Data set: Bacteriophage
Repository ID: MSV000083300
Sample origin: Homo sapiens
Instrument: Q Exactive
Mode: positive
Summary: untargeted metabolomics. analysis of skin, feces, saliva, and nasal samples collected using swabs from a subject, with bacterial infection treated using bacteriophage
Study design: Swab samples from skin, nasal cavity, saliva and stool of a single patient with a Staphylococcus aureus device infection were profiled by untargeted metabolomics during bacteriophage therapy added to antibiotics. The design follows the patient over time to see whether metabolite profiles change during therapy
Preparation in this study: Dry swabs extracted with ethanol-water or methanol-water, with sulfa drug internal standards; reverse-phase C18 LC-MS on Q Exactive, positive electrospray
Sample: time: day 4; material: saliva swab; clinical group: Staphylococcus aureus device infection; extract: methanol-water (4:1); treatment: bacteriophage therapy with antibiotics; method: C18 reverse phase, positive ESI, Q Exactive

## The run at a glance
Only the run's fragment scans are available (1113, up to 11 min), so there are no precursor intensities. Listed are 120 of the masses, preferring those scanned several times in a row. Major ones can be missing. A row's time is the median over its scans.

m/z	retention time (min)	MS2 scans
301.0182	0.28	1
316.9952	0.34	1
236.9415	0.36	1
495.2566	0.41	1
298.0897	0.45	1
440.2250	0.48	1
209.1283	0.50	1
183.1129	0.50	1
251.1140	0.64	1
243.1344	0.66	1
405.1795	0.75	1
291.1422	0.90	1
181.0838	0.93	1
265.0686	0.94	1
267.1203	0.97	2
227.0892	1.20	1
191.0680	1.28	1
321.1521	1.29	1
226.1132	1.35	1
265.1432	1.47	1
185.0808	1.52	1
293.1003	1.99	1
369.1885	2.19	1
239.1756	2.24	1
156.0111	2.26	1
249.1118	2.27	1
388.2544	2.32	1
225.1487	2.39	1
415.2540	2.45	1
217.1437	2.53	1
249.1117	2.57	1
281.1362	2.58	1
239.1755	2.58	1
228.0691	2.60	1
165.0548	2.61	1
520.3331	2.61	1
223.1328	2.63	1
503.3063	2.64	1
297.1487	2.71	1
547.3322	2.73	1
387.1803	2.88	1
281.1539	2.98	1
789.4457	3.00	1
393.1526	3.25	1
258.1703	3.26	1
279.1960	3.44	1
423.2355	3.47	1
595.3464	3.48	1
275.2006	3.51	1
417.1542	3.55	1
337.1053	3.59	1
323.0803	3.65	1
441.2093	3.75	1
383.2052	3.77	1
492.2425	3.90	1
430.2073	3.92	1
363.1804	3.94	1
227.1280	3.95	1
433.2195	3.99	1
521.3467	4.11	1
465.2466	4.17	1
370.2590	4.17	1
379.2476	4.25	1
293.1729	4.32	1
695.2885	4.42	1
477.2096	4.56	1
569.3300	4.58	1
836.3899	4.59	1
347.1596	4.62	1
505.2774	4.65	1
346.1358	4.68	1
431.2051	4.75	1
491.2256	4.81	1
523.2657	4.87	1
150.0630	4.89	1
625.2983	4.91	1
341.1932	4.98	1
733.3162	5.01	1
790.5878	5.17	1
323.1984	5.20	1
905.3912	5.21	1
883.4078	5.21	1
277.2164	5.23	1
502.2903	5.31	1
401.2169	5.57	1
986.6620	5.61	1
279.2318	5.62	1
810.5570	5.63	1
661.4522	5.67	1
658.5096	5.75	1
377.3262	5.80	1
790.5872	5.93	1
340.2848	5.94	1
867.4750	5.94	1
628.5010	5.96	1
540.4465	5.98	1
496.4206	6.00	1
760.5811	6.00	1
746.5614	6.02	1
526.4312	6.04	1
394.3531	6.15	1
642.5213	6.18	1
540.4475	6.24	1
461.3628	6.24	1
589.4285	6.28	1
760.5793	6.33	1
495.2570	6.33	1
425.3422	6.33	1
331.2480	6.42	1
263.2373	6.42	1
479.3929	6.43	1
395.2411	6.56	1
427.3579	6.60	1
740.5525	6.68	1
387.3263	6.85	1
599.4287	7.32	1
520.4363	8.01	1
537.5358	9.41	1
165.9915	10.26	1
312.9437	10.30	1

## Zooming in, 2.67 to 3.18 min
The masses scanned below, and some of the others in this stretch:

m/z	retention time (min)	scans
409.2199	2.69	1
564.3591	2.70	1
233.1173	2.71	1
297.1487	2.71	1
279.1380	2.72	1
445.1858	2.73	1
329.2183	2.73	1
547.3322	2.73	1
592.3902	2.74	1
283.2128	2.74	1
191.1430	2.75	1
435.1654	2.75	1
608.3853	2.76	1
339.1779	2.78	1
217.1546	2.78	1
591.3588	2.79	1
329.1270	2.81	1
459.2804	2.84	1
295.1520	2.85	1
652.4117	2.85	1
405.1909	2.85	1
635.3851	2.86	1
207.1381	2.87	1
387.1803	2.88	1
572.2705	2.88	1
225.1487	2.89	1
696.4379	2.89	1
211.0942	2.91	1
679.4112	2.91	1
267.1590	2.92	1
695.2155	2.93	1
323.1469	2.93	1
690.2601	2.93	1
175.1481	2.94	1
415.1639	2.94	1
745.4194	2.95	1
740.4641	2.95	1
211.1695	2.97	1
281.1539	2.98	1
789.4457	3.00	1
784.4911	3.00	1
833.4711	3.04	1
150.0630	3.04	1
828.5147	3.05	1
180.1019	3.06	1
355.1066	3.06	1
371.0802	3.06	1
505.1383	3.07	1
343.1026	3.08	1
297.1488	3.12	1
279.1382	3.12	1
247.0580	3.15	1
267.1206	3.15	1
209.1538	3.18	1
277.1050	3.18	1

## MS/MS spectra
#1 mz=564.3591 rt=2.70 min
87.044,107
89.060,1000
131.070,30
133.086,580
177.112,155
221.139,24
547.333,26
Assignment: [M+NH4]+ of dodecaethylene glycol (C24H50O13); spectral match. C(CO)OCCOCCOCCOCCOCCOCCOCCOCCOCCOCCOCCO. Compound class: Organic oxygen compounds / Organooxygen compounds.
Fragment ions:
- 87.044 C4H7O2+
- 89.060 C4H9O2+ (piece *CCOCCO)
- 131.070 C6H11O3+
- 133.086 C6H13O3+ (piece *CCOCCOCCO)
- 177.112 C8H17O4+ (piece *CCOCCOCCOCCO)
- 221.139 C10H21O5+ (piece *CCOCCOCCOCCOCCO)
- 547.333 C24H51O13+ (loss of NH3)

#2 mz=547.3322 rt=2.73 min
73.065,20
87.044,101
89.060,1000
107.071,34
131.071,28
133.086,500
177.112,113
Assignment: Comes out with scan 1, and together they fit one molecule, C24H50O13, as [M+NH4]+ there and [M+H]+ here. Tentatively dodecaethylene glycol, OCCOCCOCCOCCOCCOCCOCCOCCOCCOCCOCCOCCO (C24H50O13, [M+H]+). (p = 0.61). Likely class: Organooxygen compounds.
Fragment ions:
- 87.044 C4H7O2+
- 89.060 C4H9O2+
- 133.086 C6H13O3+
- 177.112 C8H17O4+
Ranked candidates for C24H50O13 [M+H]+:
- dodecaethylene glycol, OCCOCCOCCOCCOCCOCCOCCOCCOCCOCCOCCOCCO, p=0.61
- other, p=0.39

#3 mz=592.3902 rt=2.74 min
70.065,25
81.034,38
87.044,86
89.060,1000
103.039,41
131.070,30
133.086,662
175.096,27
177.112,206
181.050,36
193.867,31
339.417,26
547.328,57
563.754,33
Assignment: Likely formula C26H54O13 ([M+NH4]+, ion C26H58NO13+). (p = 0.76). Likely class: Organooxygen compounds.
Fragment ions:
- 87.044 C4H7O2+
- 89.060 C4H9O2+
- 103.039 C4H7O3+
- 133.086 C6H13O3+
- 177.112 C8H17O4+
Ranked candidates for C26H54O13 [M+NH4]+:
- CCOCCOCCOCCOCCOCCOCCOCCOCCOCCOCCOCCOCCO, p=0.43
- OCCOCCOCCOCCOCCOCCCCOCCOCCOCCOCCOCCOCCO, p=0.05
- other, p=0.52

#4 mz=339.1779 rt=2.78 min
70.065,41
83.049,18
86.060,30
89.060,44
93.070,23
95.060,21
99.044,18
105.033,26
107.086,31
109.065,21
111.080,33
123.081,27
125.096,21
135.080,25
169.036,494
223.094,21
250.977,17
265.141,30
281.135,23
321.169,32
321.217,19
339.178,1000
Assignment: Ion formula C16H28NaO6+; adduct and structure open. A better scan would help confirm this.

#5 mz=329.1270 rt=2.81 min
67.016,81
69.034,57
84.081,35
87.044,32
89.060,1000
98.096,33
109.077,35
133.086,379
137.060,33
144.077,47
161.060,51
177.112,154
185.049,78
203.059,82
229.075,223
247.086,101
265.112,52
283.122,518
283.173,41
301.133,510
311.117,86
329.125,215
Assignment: Likely metal adduct ion. A better scan would help confirm this. (p = 0.77)

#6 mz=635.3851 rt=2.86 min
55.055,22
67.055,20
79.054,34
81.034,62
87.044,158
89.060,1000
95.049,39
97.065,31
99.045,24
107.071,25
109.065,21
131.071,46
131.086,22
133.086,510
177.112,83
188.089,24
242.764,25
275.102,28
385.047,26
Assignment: [M+H]+ of C28H58O15, probably HO-PEG14-OH, OCCOCCOCCOCCOCCOCCOCCOCCOCCOCCOCCOCCOCCOCCO. (p = 0.81). Likely class: Organooxygen compounds.
Fragment ions:
- 81.034 C5H5O+
- 87.044 C4H7O2+
- 89.060 C4H9O2+ (piece *CCOCCO)
- 131.071 C6H11O3+
- 133.086 C6H13O3+ (piece *CCOCCOCCO)
- 177.112 C8H17O4+ (piece *CCOCCOCCOCCO)
Ranked candidates for C28H58O15 [M+H]+:
- HO-PEG14-OH, OCCOCCOCCOCCOCCOCCOCCOCCOCCOCCOCCOCCOCCOCCO, p=0.81
- other, p=0.19

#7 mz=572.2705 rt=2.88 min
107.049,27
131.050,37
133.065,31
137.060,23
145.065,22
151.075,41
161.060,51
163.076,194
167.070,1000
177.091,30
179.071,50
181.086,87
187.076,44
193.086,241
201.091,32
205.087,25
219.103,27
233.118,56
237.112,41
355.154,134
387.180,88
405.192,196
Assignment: [M+NH4]+ of C27H38O12; a weak lead is Ssioriside, COc1cc(CC(CO)C(COC2OCC(O)C(O)C2O)Cc2cc(OC)c(O)c(OC)c2)cc(OC)c1O or something close to it. (p = 0.69). Likely class: Lignan glycosides.
Fragment ions:
- 151.075 C9H11O2+
- 161.060 C10H9O2+
- 163.076 C10H11O2+
- 167.070 C9H11O3+
- 179.071 C10H11O3+
- 181.086 C10H13O3+
- 187.076 C12H11O2+
- 193.086 C11H13O3+
- 233.118 C14H17O3+
- 237.112 C13H17O4+
- 405.192 C22H29O7+

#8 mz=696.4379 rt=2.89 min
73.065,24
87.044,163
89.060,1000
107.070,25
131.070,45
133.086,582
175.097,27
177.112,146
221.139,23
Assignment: [M+NH4]+ of C30H62O16, probably HO-PEG15-OH, OCCOCCOCCOCCOCCOCCOCCOCCOCCOCCOCCOCCOCCOCCOCCO. (p = 0.89). Likely class: Organooxygen compounds.
Fragment ions:
- 87.044 C4H7O2+
- 89.060 C4H9O2+ (piece *CCOCCO)
- 131.070 C6H11O3+
- 133.086 C6H13O3+ (piece *CCOCCOCCO)
- 177.112 C8H17O4+ (piece *CCOCCOCCOCCO)
Ranked candidates for C30H62O16 [M+NH4]+:
- HO-PEG15-OH, OCCOCCOCCOCCOCCOCCOCCOCCOCCOCCOCCOCCOCCOCCOCCO, p=0.89
- other, p=0.11

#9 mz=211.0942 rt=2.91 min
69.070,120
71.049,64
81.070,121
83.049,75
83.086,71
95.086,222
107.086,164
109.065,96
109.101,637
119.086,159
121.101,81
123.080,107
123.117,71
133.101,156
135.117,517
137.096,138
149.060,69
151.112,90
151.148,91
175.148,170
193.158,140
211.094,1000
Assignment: Likely formula C9H16O4 ([M+Na]+, ion C9H16NaO4+). (p = 0.84).
Fragment ions:
- 69.070 C5H9+
- 71.049 C4H7O+
- 81.070 C6H9+
- 83.049 C5H7O+
- 83.086 C6H11+
- 95.086 C7H11+
- 107.086 C8H11+
- 109.065 C7H9O+
- 109.101 C8H13+
- 119.086 C9H11+
- 123.080 C8H11O+
- 137.096 C9H13O+
- 211.094 C9H16NaO4+ precursor
Ranked candidates for C9H16O4 [M+Na]+:
- Azelaic acid, O=C(O)CCCCCCCC(=O)O, p=0.11
- 4,6-dihydroxy-3,5,7-trimethyloxepan-2-one, CC1OC(=O)C(C)C(O)C(C)C1O, p=0.04
- other, p=0.85

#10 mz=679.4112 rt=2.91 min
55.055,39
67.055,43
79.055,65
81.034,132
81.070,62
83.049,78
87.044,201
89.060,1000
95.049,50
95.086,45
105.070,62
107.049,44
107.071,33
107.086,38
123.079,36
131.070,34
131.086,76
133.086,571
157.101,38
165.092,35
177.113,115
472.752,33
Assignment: Elutes with scan 8, and together they fit one molecule, C30H62O16, as [M+NH4]+ there and [M+H]+ here. Tentatively HO-PEG15-OH, OCCOCCOCCOCCOCCOCCOCCOCCOCCOCCOCCOCCOCCOCCOCCO (C30H62O16, [M+H]+). (p = 0.56).
Fragment ions:
- 67.055 C5H7+
- 79.055 C6H7+
- 81.034 C5H5O+
- 81.070 C6H9+
- 83.049 C5H7O+
- 87.044 C4H7O2+
- 89.060 C4H9O2+
- 95.049 C6H7O+
- 95.086 C7H11+
- 105.070 C8H9+
- 107.049 C7H7O+
- 131.086 C10H11+
- 133.086 C6H13O3+
- 177.113 C8H17O4+
Ranked candidates for C30H62O16 [M+H]+:
- HO-PEG15-OH, OCCOCCOCCOCCOCCOCCOCCOCCOCCOCCOCCOCCOCCOCCOCCO, p=0.56
- other, p=0.44

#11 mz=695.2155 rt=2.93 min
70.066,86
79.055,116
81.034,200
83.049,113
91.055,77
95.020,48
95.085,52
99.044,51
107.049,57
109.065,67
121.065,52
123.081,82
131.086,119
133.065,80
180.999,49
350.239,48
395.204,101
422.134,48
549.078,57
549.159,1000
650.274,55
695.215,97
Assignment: Likely formula C30H40O17 ([M+Na]+, ion C30H40NaO17+). (p = 0.83). Likely class: Tannins. This ion alone may not settle the call.
Fragment ions:
- 79.055 C6H7+
- 81.034 C5H5O+
- 83.049 C5H7O+
- 91.055 C7H7+
- 95.085 C7H11+
- 99.044 C5H7O2+
- 107.049 C7H7O+
- 109.065 C7H9O+
- 121.065 C8H9O+
- 123.081 C8H11O+
- 131.086 C10H11+
- 133.065 C9H9O+
- 395.204 C19H32NaO7+
- 549.159 C24H30NaO13+
- 695.215 C30H40NaO17+ precursor

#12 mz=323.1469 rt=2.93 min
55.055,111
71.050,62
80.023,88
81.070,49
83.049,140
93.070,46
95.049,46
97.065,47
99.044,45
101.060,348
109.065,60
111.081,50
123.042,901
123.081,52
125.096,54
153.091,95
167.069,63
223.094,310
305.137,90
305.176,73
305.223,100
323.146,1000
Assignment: Likely formula C15H24O6 ([M+Na]+, ion C15H24NaO6+). (p = 0.89).
Fragment ions:
- 55.055 C4H7+
- 71.050 C4H7O+
- 81.070 C6H9+
- 83.049 C5H7O+
- 93.070 C7H9+
- 95.049 C6H7O+
- 97.065 C6H9O+
- 99.044 C5H7O2+
- 101.060 C5H9O2+
- 109.065 C7H9O+
- 111.081 C7H11O+
- 123.042 C5H8NaO2+
- 123.081 C8H11O+
- 125.096 C8H13O+
- 153.091 C9H13O2+
- 167.069 C7H12NaO3+
- 223.094 C10H16NaO4+
- 305.137 C15H22NaO5+ (loss of H2O)
- 323.146 C15H24NaO6+ precursor

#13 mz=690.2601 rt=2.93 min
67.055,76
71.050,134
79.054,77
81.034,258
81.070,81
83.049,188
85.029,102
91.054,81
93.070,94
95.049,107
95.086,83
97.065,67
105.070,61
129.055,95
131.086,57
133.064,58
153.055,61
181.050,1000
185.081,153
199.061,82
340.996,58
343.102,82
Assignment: Comes out with scan 11, and the two masses fit one molecule, C30H40O17, as [M+Na]+ there and [M+NH4]+ here. So this ion is probably C30H44NO17+.
Fragment ions:
- 67.055 C5H7+
- 71.050 C4H7O+
- 79.054 C6H7+
- 81.034 C5H5O+
- 81.070 C6H9+
- 83.049 C5H7O+
- 85.029 C4H5O2+
- 91.054 C7H7+
- 93.070 C7H9+
- 95.049 C6H7O+
- 95.086 C7H11+
- 97.065 C6H9O+
- 105.070 C8H9+
- 129.055 C6H9O3+
- 131.086 C10H11+
- 153.055 C8H9O3+
- 181.050 C9H9O4+
- 185.081 C9H13O4+
- 199.061 C9H11O5+
- 343.102 C15H19O9+
Ranked candidates for C30H40O17 [M+NH4]+:
- COc1cc(OC)c(OC2OC(COC(=O)c3cc(OC)c(OC4OC(C)C(O)C(O)C4O)c(OC)c3)C(O)C(O)C2O)c(OC)c1 (in silico), p=0.06
- COc1cc(OC2OC(COC(=O)c3cc(OC)c(OC4OC(C)C(O)C(O)C4O)c(OC)c3)C(O)C(O)C2O)cc(OC)c1OC (in silico), p=0.05
- other, p=0.89

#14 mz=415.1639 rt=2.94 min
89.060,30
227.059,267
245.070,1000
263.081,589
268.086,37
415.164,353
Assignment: No formula scored well. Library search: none.

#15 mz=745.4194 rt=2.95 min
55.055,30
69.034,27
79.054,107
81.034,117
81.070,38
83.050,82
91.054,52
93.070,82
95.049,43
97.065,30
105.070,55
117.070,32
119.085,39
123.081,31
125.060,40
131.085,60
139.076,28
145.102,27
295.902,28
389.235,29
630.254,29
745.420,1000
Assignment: [M+Na]+ of C32H66O17, probably HO-PEG16-OH, OCCOCCOCCOCCOCCOCCOCCOCCOCCOCCOCCOCCOCCOCCOCCOCCO. (p = 0.78). Likely class: Organooxygen compounds. This ion alone may not settle the call.
Fragment ions:
- 55.055 C4H7+
- 69.034 C4H5O+
- 79.054 C6H7+
- 81.034 C5H5O+
- 81.070 C6H9+
- 83.050 C5H7O+
- 91.054 C7H7+
- 93.070 C7H9+
- 95.049 C6H7O+
- 97.065 C6H9O+
- 105.070 C8H9+
- 117.070 C9H9+
- 119.085 C9H11+
- 123.081 C8H11O+
- 125.060 C7H9O2+
- 131.085 C10H11+
- 139.076 C8H11O2+
- 145.102 C11H13+
- 745.420 C32H66NaO17+ precursor

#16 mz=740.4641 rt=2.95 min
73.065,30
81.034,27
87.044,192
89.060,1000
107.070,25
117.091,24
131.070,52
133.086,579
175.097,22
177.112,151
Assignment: Elutes with scan 15, and the two masses fit one molecule, C32H66O17, as [M+Na]+ there and [M+NH4]+ here. [M+NH4]+ of C32H66O17, probably HO-PEG16-OH, OCCOCCOCCOCCOCCOCCOCCOCCOCCOCCOCCOCCOCCOCCOCCOCCO. (p = 0.84). Likely class: Organooxygen compounds.
Fragment ions:
- 87.044 C4H7O2+
- 89.060 C4H9O2+ (piece *CCOCCO)
- 131.070 C6H11O3+
- 133.086 C6H13O3+ (piece *CCOCCOCCO)
- 177.112 C8H17O4+ (piece *CCOCCOCCOCCO)
Ranked candidates for C32H66O17 [M+NH4]+:
- HO-PEG16-OH, OCCOCCOCCOCCOCCOCCOCCOCCOCCOCCOCCOCCOCCOCCOCCOCCO, p=0.84
- other, p=0.16

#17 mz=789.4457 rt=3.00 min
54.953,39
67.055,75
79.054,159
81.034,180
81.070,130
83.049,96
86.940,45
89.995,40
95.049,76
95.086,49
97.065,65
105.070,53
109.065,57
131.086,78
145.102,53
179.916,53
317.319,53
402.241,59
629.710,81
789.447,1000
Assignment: [M+Na]+ of C34H70O18, probably HO-PEG17-OH, OCCOCCOCCOCCOCCOCCOCCOCCOCCOCCOCCOCCOCCOCCOCCOCCOCCO. (p = 0.81). Likely class: Organooxygen compounds. This ion alone may not settle the call.
Fragment ions:
- 67.055 C5H7+
- 79.054 C6H7+
- 81.034 C5H5O+
- 81.070 C6H9+
- 83.049 C5H7O+
- 95.049 C6H7O+
- 95.086 C7H11+
- 97.065 C6H9O+
- 105.070 C8H9+
- 109.065 C7H9O+
- 131.086 C10H11+
- 145.102 C11H13+
- 402.241 C24H34O5+•
- 789.447 C34H70NaO18+ precursor

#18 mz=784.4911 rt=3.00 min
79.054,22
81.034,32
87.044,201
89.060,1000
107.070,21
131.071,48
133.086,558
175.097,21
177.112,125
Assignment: Appears at about the same time as scan 17, and the two masses fit one molecule, C34H70O18, as [M+Na]+ there and [M+NH4]+ here. [M+NH4]+ of C34H70O18, probably HO-PEG17-OH, OCCOCCOCCOCCOCCOCCOCCOCCOCCOCCOCCOCCOCCOCCOCCOCCOCCO. (p = 0.87). Likely class: Organooxygen compounds.
Fragment ions:
- 87.044 C4H7O2+
- 89.060 C4H9O2+ (piece *CCOCCO)
- 131.071 C6H11O3+
- 133.086 C6H13O3+ (piece *CCOCCOCCO)
- 177.112 C8H17O4+ (piece *CCOCCOCCOCCO)
Ranked candidates for C34H70O18 [M+NH4]+:
- HO-PEG17-OH, OCCOCCOCCOCCOCCOCCOCCOCCOCCOCCOCCOCCOCCOCCOCCOCCOCCO, p=0.87
- other, p=0.13

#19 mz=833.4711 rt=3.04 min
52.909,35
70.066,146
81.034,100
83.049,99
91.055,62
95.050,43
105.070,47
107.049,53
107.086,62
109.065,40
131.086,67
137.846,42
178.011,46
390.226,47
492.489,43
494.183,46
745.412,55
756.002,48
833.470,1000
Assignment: Fragments with one fitting formula: 131.086 C10H11+, 109.065 C7H9O+, 107.086 C8H11+, 107.049 C7H7O+, 105.070 C8H9+, 95.050 C6H7O+, 91.055 C7H7+, 83.049 C5H7O+, 81.034 C5H5O+, 70.066 C4H8N+. Possible markers: 91.055 (benzyl or tropylium), 70.066 (proline immonium). No formula scored well. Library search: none.

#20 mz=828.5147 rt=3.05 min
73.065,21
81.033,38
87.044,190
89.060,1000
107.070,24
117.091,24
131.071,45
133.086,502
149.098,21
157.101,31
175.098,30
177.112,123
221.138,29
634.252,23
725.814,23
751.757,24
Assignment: Tentatively OCCOCCOCCOCCOCCOCCOCCOCCOCCOCCOCCOCCOCCOCCOCCOCCOCCOCCO (C36H74O19, [M+NH4]+). (p = 0.70). Likely class: Organooxygen compounds.
Fragment ions:
- 87.044 C4H7O2+
- 89.060 C4H9O2+
- 131.071 C6H11O3+
- 133.086 C6H13O3+
- 177.112 C8H17O4+
Ranked candidates for C36H74O19 [M+NH4]+:
- OCCOCCOCCOCCOCCOCCOCCOCCOCCOCCOCCOCCOCCOCCOCCOCCOCCOCCO, p=0.70
- other, p=0.30

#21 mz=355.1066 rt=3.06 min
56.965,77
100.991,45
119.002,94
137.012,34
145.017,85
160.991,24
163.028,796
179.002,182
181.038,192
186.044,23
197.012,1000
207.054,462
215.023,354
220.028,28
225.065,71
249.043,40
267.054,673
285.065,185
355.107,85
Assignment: Likely metal adduct ion. (p = 0.88)

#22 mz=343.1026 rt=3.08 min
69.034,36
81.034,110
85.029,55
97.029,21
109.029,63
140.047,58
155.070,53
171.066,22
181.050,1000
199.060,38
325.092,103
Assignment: [M+H-H2O]+ of C15H20O10; a weak lead is COc1cc(C(=O)OCC2OC(O)C(O)C(O)C2O)cc(OC)c1O or something close to it. (p = 0.59). Likely class: Tannins.
Fragment ions:
- 81.034 C5H5O+
- 85.029 C4H5O2+
- 109.029 C6H5O2+
- 155.070 C8H11O3+
- 181.050 C9H9O4+
- 325.092 C15H17O8+ (loss of H2O)

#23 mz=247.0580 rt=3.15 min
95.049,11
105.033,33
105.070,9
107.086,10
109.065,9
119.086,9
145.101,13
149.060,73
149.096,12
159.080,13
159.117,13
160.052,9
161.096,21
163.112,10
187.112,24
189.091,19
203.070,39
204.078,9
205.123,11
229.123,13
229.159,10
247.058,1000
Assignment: Fragments with one fitting formula: 119.086 C9H11+, 109.065 C7H9O+, 107.086 C8H11+, 105.070 C8H9+, 95.049 C6H7O+. No formula scored well. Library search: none.

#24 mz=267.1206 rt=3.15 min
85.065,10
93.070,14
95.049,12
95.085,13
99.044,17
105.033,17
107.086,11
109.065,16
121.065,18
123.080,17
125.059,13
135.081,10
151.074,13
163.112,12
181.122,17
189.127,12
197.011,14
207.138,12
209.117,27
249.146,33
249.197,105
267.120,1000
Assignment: Likely formula C12H20O5 ([M+Na]+, ion C12H20NaO5+). (p = 0.74).
Fragment ions:
- 85.065 C5H9O+
- 93.070 C7H9+
- 95.049 C6H7O+
- 95.085 C7H11+
- 99.044 C5H7O2+
- 105.033 C7H5O+
- 107.086 C8H11+
- 109.065 C7H9O+
- 121.065 C8H9O+
- 123.080 C8H11O+
- 125.059 C7H9O2+
- 135.081 C9H11O+
- 151.074 C7H12NaO2+
- 163.112 C11H15O+
- 181.122 C11H17O2+ (loss of CH3NaO3)
- 209.117 C12H17O3+
- 267.120 C12H20NaO5+ precursor

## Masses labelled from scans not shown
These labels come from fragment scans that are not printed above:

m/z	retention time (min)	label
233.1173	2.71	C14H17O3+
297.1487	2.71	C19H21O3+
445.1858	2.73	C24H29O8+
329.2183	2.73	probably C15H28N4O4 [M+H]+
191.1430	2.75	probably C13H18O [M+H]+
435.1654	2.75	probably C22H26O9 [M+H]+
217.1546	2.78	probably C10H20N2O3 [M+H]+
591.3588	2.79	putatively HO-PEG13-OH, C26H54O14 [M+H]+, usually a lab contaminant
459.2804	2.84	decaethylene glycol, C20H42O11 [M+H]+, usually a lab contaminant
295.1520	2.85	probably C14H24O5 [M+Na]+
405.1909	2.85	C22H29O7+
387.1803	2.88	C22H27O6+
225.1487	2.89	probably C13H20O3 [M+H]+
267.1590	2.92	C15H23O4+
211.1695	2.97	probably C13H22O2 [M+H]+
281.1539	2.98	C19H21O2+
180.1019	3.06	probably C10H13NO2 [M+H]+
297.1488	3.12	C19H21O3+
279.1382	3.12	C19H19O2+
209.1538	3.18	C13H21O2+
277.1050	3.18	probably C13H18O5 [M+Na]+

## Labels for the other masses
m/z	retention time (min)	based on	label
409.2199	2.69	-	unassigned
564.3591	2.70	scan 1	putatively dodecaethylene glycol, C24H50O13 [M+NH4]+, usually a lab contaminant
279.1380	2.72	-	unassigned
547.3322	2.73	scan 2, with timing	probably [M+H]+ of the molecule that gives 564.3591 (putatively dodecaethylene glycol), usually a lab contaminant
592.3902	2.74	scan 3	probably C26H54O13 [M+NH4]+, in a PEG-type series, so probably a contaminant
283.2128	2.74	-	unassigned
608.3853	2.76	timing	probably [M+NH4]+ of the molecule that gives 591.3588 (putatively HO-PEG13-OH), usually a lab contaminant
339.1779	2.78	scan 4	probably C16H28NaO6+
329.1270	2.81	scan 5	probably a metal adduct ion
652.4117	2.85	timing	probably [M+NH4]+ of the molecule that gives 635.3851 (likely HO-PEG14-OH), usually a lab contaminant
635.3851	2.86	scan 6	likely HO-PEG14-OH, C28H58O15 [M+H]+, usually a lab contaminant
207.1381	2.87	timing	probably [M+H-H2O]+ of the molecule that gives 225.1487 (C13H20O3)
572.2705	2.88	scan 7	tentatively Ssioriside or an isomer, C27H38O12 [M+NH4]+
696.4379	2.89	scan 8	likely HO-PEG15-OH, C30H62O16 [M+NH4]+, usually a lab contaminant
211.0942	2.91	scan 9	probably C9H16O4 [M+Na]+
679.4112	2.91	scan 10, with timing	probably [M+H]+ of the molecule that gives 696.4379 (likely HO-PEG15-OH), usually a lab contaminant
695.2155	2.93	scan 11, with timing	probably [M+Na]+ of the molecule that gives 690.2601 (C30H40O17)
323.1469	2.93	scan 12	probably C15H24O6 [M+Na]+
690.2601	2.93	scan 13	probably C30H40O17 [M+NH4]+
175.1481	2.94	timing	probably [M+H-2H2O]+ of the molecule that gives 211.1695 (C13H22O2)
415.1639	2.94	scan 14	unassigned
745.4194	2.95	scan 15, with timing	probably [M+Na]+ of the molecule that gives 740.4641 (likely HO-PEG16-OH), usually a lab contaminant
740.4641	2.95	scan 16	likely HO-PEG16-OH, C32H66O17 [M+NH4]+, usually a lab contaminant
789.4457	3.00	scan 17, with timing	probably [M+Na]+ of the molecule that gives 784.4911 (likely HO-PEG17-OH), usually a lab contaminant
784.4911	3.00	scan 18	likely HO-PEG17-OH, C34H70O18 [M+NH4]+, usually a lab contaminant
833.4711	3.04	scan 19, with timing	probably [M+Na]+ of the molecule that gives 828.5147 (C36H74O19), usually a lab contaminant
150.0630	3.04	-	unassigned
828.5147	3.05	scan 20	tentatively OCCOCCOCCOCCOCCOCCOCCOCCOCCOCCOCCOCCOCCOCCOCCOCCOCCOCCO, C36H74O19 [M+NH4]+, usually a lab contaminant
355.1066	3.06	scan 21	probably a metal adduct ion
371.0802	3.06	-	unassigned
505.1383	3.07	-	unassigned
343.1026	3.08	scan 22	tentatively COc1cc(C(=O)OCC2OC(O)C(O)C(O)C2O)cc(OC)c1O or an isomer, C15H20O10 [M+H-H2O]+
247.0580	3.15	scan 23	unassigned
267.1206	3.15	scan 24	probably C12H20O5 [M+Na]+

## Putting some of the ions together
- At 2.70 min, 2 masses probably come from one molecule, putatively dodecaethylene glycol (C24H50O13), usually a lab contaminant: 564.3591 [M+NH4]+ and 547.3322 [M+H]+.
- At 2.79 min, 2 masses probably come from one molecule, putatively HO-PEG13-OH (C26H54O14), usually a lab contaminant: 591.3588 [M+H]+ and 608.3853 [M+NH4]+.
- At 2.86 min, 2 masses probably come from one molecule, likely HO-PEG14-OH (C28H58O15), usually a lab contaminant: 635.3851 [M+H]+ and 652.4117 [M+NH4]+.
- At 2.89 min, 2 masses probably come from one molecule, C13H20O3: 225.1487 [M+H]+ and 207.1381 [M+H-H2O]+.
- At 2.89 min, 2 masses probably come from one molecule, likely HO-PEG15-OH (C30H62O16), usually a lab contaminant: 696.4379 [M+NH4]+ and 679.4112 [M+H]+.
- At 2.93 min, 2 masses probably come from one molecule, C30H40O17: 690.2601 [M+NH4]+ and 695.2155 [M+Na]+.
- At 2.95 min, 2 masses probably come from one molecule, likely HO-PEG16-OH (C32H66O17), usually a lab contaminant: 740.4641 [M+NH4]+ and 745.4194 [M+Na]+.
- At 2.97 min, 2 masses probably come from one molecule, C13H22O2: 211.1695 [M+H]+ and 175.1481 [M+H-2H2O]+.
- At 3.00 min, 2 masses probably come from one molecule, likely HO-PEG17-OH (C34H70O18), usually a lab contaminant: 784.4911 [M+NH4]+ and 789.4457 [M+Na]+.
- At 3.05 min, 2 masses probably come from one molecule, tentatively OCCOCCOCCOCCOCCOCCOCCOCCOCCOCCOCCOCCOCCOCCOCCOCCOCCOCCO (C36H74O19), usually a lab contaminant: 828.5147 [M+NH4]+ and 833.4711 [M+Na]+.